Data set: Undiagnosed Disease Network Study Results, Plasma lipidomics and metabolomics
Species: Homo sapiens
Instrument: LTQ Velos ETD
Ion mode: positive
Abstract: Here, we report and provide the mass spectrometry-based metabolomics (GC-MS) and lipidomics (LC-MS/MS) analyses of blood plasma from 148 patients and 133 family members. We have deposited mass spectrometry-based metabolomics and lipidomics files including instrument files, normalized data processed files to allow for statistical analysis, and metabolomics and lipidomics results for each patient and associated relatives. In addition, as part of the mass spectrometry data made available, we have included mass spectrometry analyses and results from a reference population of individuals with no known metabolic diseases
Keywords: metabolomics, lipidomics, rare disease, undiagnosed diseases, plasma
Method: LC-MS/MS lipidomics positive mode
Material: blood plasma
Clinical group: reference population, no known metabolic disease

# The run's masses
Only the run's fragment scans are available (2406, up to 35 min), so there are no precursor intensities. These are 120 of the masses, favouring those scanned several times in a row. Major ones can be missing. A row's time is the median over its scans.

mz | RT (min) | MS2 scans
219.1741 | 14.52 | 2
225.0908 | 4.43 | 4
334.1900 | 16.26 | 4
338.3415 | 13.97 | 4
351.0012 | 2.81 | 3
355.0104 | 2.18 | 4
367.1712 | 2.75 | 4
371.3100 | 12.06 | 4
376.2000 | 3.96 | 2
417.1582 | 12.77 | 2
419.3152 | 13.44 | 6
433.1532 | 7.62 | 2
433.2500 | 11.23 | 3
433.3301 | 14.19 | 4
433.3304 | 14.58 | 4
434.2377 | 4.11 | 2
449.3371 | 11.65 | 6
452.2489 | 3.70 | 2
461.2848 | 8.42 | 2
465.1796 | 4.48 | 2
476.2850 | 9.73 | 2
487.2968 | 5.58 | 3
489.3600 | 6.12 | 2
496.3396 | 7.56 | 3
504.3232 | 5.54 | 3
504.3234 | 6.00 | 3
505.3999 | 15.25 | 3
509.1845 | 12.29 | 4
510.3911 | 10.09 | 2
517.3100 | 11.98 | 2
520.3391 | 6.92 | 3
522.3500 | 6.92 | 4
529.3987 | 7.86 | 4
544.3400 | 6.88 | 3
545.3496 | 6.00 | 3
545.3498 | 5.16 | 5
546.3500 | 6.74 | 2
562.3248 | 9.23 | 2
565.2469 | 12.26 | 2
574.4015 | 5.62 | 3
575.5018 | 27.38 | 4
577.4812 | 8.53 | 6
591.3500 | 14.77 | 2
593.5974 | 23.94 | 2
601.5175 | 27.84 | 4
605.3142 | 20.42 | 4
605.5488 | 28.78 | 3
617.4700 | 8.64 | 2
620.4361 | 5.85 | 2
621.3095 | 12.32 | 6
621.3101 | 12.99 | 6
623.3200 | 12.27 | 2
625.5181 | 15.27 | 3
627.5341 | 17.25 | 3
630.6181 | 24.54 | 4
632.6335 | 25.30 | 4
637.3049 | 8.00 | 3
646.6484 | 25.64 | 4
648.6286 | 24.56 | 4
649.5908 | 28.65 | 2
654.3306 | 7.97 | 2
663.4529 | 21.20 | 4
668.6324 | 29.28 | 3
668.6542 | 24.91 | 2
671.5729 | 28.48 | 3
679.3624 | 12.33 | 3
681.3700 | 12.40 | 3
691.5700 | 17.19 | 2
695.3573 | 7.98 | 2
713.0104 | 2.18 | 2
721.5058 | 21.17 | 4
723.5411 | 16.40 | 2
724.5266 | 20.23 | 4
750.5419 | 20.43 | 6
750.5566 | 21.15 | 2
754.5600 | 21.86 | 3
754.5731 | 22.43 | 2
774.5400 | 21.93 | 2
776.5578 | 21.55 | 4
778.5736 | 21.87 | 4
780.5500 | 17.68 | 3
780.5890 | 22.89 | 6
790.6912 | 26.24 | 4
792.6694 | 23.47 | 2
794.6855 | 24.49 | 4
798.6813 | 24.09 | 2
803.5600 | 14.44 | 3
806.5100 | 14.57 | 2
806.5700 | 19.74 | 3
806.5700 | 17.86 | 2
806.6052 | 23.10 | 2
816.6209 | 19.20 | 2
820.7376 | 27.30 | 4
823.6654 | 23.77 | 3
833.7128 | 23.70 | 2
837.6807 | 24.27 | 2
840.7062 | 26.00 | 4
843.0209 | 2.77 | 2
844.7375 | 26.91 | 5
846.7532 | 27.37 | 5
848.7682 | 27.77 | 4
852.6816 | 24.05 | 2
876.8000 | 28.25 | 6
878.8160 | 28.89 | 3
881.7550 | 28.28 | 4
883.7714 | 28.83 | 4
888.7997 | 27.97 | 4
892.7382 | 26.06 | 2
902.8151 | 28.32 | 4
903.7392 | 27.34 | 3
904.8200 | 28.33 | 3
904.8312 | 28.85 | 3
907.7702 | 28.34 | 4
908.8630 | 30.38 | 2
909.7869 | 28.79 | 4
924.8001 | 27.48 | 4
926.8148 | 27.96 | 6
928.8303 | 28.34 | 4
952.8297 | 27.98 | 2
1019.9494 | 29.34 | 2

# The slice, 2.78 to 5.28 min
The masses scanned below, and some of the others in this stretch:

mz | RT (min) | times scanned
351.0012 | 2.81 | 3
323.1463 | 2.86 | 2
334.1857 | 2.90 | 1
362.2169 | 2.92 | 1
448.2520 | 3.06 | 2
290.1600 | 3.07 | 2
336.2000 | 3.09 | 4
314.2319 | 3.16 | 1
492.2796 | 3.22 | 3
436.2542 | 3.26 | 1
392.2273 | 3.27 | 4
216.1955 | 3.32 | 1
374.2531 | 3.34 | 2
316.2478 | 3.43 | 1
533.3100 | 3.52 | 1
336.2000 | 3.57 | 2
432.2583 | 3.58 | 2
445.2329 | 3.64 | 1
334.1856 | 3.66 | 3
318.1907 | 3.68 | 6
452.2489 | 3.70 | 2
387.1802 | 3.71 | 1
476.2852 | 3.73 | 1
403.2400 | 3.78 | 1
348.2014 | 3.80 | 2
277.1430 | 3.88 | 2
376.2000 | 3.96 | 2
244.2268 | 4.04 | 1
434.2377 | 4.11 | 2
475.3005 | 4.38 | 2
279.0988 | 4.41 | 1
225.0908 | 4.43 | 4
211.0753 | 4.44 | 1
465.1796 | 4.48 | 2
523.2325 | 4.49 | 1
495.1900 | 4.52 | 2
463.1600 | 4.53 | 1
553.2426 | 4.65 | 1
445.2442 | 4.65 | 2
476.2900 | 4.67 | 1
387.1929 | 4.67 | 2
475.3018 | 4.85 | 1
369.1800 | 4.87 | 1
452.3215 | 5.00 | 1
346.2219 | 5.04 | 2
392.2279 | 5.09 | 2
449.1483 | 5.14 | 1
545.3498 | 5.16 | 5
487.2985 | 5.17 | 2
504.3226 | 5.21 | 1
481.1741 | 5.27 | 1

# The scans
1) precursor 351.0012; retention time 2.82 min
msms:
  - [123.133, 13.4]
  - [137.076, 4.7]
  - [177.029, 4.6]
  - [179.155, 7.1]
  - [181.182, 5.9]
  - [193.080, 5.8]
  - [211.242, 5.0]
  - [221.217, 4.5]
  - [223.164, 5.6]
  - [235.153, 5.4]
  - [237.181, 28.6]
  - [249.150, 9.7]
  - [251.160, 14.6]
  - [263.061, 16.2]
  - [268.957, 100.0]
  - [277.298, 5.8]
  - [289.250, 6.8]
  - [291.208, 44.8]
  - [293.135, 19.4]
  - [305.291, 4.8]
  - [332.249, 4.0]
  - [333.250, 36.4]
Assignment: Reads as salt cluster ion (C8H12O8Na5+). A better scan would help confirm this. Confidence 0.95.

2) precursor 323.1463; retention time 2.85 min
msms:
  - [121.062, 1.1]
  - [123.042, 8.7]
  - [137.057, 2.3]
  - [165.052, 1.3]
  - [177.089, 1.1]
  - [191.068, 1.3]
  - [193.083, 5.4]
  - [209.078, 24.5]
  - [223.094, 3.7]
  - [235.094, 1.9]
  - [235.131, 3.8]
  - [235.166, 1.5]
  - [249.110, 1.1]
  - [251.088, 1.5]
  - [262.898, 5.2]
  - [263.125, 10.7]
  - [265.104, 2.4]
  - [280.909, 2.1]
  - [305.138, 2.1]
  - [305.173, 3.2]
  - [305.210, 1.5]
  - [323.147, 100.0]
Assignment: Likely formula C15H24O6 ([M+Na]+, ion C15H24NaO6+). Confidence 0.74.
Peaks: 121.062 C6H10NaO+; 123.042 C5H8NaO2+; 137.057 C6H10NaO2+ (C9H14O4 lost); 165.052 C7H10NaO3+ (C8H14O3 lost); 177.089 C9H14NaO2+ (C6H10O4 lost); 191.068 C9H12NaO3+ (C6H12O3 lost); 193.083 C9H14NaO3+ (C6H10O3 lost); 209.078 C9H14NaO4+ (C6H10O2 lost); 223.094 C10H16NaO4+ (C5H8O2 lost); 235.094 C11H16NaO4+ (C4H8O2 lost); 235.131 C12H20NaO3+ (C3H4O3 lost); 235.166 C13H24NaO2+ (C2O4 lost); 249.110 C12H18NaO4+ (C3H6O2 lost); 251.088 C11H16NaO5+ (C4H8O lost); 263.125 C13H20NaO4+ (C2H4O2 lost); 265.104 C12H18NaO5+ (C3H6O lost); 323.147 C15H24NaO6+ (precursor)

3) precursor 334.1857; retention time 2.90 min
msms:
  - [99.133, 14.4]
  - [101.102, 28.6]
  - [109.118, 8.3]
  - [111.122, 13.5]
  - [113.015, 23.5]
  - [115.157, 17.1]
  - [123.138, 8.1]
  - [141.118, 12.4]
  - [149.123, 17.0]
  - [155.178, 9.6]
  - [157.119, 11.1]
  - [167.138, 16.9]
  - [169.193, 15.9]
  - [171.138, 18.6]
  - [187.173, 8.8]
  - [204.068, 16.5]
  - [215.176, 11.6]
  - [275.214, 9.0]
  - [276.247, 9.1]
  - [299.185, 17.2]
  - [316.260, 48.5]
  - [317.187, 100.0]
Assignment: The ion is C15H28NO7+. A better scan would help confirm this. Much of the strong signal is not assigned to this ion.

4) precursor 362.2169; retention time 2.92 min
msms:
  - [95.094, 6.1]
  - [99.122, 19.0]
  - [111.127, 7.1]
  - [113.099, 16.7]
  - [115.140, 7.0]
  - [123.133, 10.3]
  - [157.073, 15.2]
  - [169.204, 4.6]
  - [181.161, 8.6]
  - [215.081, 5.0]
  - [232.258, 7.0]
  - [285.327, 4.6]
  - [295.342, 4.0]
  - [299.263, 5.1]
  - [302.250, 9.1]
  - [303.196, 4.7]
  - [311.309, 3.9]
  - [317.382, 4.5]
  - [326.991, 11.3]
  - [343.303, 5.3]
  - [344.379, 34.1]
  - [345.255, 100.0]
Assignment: The ion is C17H32NO7+. A better scan would help confirm this. Much of the strong signal is not assigned to this ion.

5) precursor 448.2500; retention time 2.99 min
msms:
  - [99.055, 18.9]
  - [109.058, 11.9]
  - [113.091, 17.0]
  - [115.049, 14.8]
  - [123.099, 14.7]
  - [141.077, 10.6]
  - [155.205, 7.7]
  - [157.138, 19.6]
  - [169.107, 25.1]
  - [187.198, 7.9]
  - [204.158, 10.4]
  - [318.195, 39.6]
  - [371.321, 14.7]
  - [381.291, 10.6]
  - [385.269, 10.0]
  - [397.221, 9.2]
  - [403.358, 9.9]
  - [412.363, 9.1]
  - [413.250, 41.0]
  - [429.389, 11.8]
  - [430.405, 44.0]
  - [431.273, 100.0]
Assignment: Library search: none. Formula: undetermined. By mass alone: 141.077 C5H9N4O+, 99.055 C4H7N2O+.

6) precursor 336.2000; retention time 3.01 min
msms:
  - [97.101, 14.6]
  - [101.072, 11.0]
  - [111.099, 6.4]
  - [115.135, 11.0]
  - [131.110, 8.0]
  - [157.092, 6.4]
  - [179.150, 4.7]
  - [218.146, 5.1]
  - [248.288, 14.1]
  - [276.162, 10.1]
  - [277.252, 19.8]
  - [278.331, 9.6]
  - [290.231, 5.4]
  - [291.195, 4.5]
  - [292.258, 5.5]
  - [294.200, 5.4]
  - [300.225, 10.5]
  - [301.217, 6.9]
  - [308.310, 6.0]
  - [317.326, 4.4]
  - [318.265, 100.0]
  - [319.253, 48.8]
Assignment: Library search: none. Formula: undetermined. Precursor loses HCl to 300.225. By mass alone: 97.101 C7H13+.

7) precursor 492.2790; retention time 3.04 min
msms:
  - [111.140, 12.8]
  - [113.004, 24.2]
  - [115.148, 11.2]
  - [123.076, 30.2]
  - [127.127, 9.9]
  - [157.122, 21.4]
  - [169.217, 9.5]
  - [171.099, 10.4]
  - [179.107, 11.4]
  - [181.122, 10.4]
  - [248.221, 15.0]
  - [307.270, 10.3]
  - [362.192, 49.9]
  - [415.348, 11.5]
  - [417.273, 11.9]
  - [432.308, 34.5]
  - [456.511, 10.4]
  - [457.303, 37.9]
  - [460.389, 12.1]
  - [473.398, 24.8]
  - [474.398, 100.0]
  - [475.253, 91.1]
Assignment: The ion is C23H42NO10+. A better scan would help confirm this.

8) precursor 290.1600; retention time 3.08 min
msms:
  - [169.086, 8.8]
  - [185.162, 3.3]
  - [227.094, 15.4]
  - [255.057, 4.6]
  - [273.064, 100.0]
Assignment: The ion is C13H24NO6+. A better scan would help confirm this. Much of the strong signal is not assigned to this ion.

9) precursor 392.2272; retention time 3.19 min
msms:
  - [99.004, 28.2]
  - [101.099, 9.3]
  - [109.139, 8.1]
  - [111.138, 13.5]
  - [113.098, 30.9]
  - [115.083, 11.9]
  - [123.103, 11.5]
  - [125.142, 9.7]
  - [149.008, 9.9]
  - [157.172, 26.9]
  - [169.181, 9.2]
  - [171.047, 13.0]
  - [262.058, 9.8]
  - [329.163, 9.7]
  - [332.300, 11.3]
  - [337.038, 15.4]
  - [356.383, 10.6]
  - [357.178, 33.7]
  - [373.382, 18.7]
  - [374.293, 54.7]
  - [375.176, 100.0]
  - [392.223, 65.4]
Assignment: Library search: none. Formula: undetermined.

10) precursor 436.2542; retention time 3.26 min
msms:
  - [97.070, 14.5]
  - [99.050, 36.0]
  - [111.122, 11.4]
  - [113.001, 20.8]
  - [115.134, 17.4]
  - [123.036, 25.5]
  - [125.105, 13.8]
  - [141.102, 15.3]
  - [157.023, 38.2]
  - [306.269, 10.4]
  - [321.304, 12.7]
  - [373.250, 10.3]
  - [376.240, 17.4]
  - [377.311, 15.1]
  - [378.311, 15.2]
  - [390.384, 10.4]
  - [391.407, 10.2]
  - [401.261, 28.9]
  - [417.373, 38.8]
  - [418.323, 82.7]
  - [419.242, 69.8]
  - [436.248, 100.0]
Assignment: Ion formula probably C20H38NO9+. A better scan would help confirm this.

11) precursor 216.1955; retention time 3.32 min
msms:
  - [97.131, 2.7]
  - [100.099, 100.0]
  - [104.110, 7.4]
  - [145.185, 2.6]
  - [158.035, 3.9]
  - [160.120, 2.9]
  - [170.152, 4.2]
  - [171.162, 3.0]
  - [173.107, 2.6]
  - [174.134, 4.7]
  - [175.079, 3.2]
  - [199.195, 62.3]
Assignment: Ion formula probably C12H26NO2+.

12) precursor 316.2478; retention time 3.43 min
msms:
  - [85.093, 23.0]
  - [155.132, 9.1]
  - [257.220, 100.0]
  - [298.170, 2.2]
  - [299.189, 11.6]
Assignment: Ion formula probably C17H34NO4+. A better scan would help confirm this. Much of the strong signal is not assigned to this ion.

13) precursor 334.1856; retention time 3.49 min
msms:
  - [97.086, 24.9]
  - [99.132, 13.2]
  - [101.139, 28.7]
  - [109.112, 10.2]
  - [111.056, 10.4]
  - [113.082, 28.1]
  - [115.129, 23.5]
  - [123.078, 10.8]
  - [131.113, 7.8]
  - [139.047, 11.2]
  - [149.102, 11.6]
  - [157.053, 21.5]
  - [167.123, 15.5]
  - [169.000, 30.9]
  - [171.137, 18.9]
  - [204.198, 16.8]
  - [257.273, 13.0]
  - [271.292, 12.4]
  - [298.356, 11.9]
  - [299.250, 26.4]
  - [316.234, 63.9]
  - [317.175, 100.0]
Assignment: The ion is C15H28NO7+. A better scan would help confirm this. Much of the strong signal is not assigned to this ion.

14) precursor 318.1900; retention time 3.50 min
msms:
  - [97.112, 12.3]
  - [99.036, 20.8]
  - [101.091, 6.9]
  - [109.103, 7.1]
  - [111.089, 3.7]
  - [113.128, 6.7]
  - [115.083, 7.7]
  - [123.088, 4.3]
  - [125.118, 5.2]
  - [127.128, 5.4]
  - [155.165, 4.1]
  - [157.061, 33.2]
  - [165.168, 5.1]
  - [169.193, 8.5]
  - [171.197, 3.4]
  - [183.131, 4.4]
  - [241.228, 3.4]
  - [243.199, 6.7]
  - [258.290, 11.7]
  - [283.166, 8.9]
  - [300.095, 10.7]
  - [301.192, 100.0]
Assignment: The ion is C15H28NO6+. A better scan would help confirm this. Much of the strong signal is not assigned to this ion.

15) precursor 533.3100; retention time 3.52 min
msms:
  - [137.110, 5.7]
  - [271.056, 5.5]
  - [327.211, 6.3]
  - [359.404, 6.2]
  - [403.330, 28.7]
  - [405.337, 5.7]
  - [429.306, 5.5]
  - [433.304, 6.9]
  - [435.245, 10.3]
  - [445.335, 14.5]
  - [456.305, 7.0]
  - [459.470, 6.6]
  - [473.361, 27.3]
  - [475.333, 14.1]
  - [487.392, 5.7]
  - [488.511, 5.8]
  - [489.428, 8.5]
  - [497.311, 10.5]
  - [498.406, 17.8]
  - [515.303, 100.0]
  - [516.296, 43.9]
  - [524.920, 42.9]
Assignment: Ion formula probably C30H45O8+.

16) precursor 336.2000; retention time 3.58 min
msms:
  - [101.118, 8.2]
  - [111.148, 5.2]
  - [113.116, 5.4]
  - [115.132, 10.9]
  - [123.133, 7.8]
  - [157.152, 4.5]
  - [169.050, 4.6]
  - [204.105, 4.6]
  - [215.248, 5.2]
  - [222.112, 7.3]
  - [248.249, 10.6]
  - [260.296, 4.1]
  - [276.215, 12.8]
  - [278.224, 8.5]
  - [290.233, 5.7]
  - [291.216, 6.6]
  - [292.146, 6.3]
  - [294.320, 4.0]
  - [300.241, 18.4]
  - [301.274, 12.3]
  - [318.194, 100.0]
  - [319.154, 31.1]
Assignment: Ion formula probably C15H30NO7+. A better scan would help confirm this.

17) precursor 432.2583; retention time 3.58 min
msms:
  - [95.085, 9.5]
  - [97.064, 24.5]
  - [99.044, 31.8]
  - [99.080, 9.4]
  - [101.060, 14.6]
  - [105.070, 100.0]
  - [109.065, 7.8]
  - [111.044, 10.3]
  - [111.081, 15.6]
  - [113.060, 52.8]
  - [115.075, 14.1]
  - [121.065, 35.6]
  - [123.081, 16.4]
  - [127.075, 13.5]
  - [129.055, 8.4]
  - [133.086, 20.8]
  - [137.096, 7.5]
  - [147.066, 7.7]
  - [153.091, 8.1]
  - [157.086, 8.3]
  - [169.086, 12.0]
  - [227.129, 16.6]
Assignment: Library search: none. Tentative formulas, best first: C21H38NO8+, score 0.85. If right, neutral C21H34O8, [M+NH4]+. Under C21H38NO8+: fragment formulas: 227.129 C12H19O4+, 169.086 C9H13O3+, 157.086 C8H13O3+, 153.091 C9H13O2+, 147.066 C6H11O4+, 137.096 C9H13O+, 133.086 C6H13O3+, 129.055 C6H9O3+, 127.075 C7H11O2+, 123.081 C8H11O+, 121.065 C8H9O+, 115.075 C6H11O2+, 113.060 C6H9O2+, 111.081 C7H11O+, 111.044 C6H7O2+, 109.065 C7H9O+, 105.070 C8H9+, 101.060 C5H9O2+, 99.080 C6H11O+, 99.044 C5H7O2+, 97.064 C6H9O+, 95.085 C7H11+.

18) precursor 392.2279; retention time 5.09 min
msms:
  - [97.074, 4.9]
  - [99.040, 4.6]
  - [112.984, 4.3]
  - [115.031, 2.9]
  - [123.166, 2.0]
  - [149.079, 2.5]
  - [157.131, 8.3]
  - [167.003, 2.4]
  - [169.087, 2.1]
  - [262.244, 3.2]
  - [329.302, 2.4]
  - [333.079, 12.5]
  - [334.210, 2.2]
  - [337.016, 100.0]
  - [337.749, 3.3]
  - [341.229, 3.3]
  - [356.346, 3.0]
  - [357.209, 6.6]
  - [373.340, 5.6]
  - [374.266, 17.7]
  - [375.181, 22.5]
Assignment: Ion formula probably C18H34NO8+. A better scan would help confirm this. Much of the strong signal is not assigned to this ion.

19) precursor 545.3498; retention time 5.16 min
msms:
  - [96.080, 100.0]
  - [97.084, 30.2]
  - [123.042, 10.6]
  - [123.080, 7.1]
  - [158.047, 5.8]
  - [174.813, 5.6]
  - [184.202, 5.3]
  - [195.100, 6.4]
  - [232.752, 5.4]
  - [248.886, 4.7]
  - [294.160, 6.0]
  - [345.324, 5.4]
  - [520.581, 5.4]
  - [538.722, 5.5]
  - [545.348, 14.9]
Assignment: Ion formula probably C31H50N2O4P+. Another ion of the same compound would help confirm this. Confidence 0.56.
Peaks: 96.080 C6H10N+; 123.080 C8H11O+; 545.348 C31H50N2O4P+ (precursor)

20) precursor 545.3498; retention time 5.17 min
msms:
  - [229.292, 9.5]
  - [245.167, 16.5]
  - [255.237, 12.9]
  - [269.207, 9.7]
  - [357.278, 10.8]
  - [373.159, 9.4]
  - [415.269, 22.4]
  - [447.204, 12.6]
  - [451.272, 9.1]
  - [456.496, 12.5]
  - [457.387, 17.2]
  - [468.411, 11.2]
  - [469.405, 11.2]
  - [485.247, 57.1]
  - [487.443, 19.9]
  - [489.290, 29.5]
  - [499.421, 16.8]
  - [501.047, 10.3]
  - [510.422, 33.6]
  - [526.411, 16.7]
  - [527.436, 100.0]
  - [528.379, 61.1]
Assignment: Ion formula probably C31H50N2O4P+. Another ion of the same compound would help confirm this.

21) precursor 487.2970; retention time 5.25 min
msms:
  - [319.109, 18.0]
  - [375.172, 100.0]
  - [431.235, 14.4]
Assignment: [M+H]+ of C29H43O4P; best candidate, uncertain: CC(C)(C)c1cc2c(c(C(C)(C)C)c1)OP(=O)(O)Oc1c(cc(C(C)(C)C)cc1C(C)(C)C)C2. Confidence 0.53. Class: Organic phosphoric acids and derivatives.
Peaks: 319.109 C17H20O4P+ (C12H24 lost); 375.172 C21H28O4P+ (C8H16 lost); 431.235 C25H36O4P+ (C4H8 lost)
Chance of each structure for C29H43O4P [M+H]+: 0.53 CC(C)(C)c1cc2c(c(C(C)(C)C)c1)OP(=O)(O)Oc1c(cc(C(C)(C)C)cc1C(C)(C)C)C2; 0.04 CC(C)(C)c1ccc2c(C(C)(C)C)c1Cc1c(C(C)(C)C)ccc(c1C(C)(C)C)OP(=O)(O)O2; 0.04 COP1(=O)Oc2c(cc(C(C)(C)C)cc2C(C)(C)C)-c2cc(C(C)(C)C)cc(C(C)(C)C)c2O1; 0.04 CC(C)(C)c1cc2c(c(C(C)(C)C)c1)Cc1c(cc(C(C)(C)C)cc1C(C)(C)C)OP(=O)(O)O2; 0.35 none of these

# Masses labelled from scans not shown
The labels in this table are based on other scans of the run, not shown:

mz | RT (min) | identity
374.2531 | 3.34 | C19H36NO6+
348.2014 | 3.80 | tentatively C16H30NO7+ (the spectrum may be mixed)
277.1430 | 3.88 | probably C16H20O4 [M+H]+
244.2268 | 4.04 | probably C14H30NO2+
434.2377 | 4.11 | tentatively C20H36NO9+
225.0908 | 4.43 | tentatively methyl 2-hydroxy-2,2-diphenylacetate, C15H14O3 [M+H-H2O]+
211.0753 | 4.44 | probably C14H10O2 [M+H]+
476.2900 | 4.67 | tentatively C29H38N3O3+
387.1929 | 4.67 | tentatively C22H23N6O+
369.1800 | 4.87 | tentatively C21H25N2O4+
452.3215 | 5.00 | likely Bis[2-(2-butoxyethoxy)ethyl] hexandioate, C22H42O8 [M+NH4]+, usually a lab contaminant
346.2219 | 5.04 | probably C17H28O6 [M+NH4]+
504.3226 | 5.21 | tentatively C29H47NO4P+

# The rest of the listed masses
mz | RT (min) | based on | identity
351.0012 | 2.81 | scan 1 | probably a salt cluster ion
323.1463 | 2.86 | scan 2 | probably C15H24O6 [M+Na]+
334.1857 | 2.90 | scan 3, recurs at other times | probably C15H28NO7+ (the spectrum may be mixed) (perhaps background, or a peak's tail)
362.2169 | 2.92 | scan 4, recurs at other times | probably C17H32NO7+ (the spectrum may be mixed) (perhaps background, or a peak's tail)
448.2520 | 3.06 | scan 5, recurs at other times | unlabelled (perhaps background, or a peak's tail)
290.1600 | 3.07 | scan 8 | probably C13H24NO6+ (the spectrum may be mixed)
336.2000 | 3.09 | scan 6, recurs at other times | unlabelled (perhaps background, or a peak's tail)
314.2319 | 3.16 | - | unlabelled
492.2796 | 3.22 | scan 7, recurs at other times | probably C23H42NO10+ (perhaps background, or a peak's tail)
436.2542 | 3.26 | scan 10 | tentatively C20H38NO9+
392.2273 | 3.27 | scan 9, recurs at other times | unlabelled (perhaps background, or a peak's tail)
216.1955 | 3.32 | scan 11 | tentatively C12H26NO2+
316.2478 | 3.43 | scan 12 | tentatively C17H34NO4+ (the spectrum may be mixed)
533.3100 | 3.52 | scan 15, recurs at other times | tentatively C30H45O8+ (perhaps background, or a peak's tail)
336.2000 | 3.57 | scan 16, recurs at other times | tentatively C15H30NO7+ (perhaps background, or a peak's tail)
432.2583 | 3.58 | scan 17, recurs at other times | unlabelled (perhaps background, or a peak's tail)
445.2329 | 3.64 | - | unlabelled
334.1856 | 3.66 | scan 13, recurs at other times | probably C15H28NO7+ (the spectrum may be mixed) (perhaps background, or a peak's tail)
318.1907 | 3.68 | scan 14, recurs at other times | probably C15H28NO6+ (the spectrum may be mixed) (perhaps background, or a peak's tail)
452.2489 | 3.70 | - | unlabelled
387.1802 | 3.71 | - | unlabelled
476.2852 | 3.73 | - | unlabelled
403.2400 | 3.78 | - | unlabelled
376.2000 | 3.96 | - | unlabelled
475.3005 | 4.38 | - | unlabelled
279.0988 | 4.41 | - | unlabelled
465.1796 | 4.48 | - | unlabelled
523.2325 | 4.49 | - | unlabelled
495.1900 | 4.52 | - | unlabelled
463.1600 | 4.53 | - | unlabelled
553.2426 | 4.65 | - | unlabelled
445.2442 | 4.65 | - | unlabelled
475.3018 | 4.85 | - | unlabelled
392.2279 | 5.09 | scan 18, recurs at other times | tentatively C18H34NO8+ (the spectrum may be mixed) (perhaps background, or a peak's tail)
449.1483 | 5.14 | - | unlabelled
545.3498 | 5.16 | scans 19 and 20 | tentatively C31H50N2O4P+
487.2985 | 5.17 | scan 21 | tentatively CC(C)(C)c1cc2c(c(C(C)(C)C)c1)OP(=O)(O)Oc1c(cc(C(C)(C)C)cc1C(C)(C)C)C2, C29H43O4P [M+H]+, usually a lab contaminant
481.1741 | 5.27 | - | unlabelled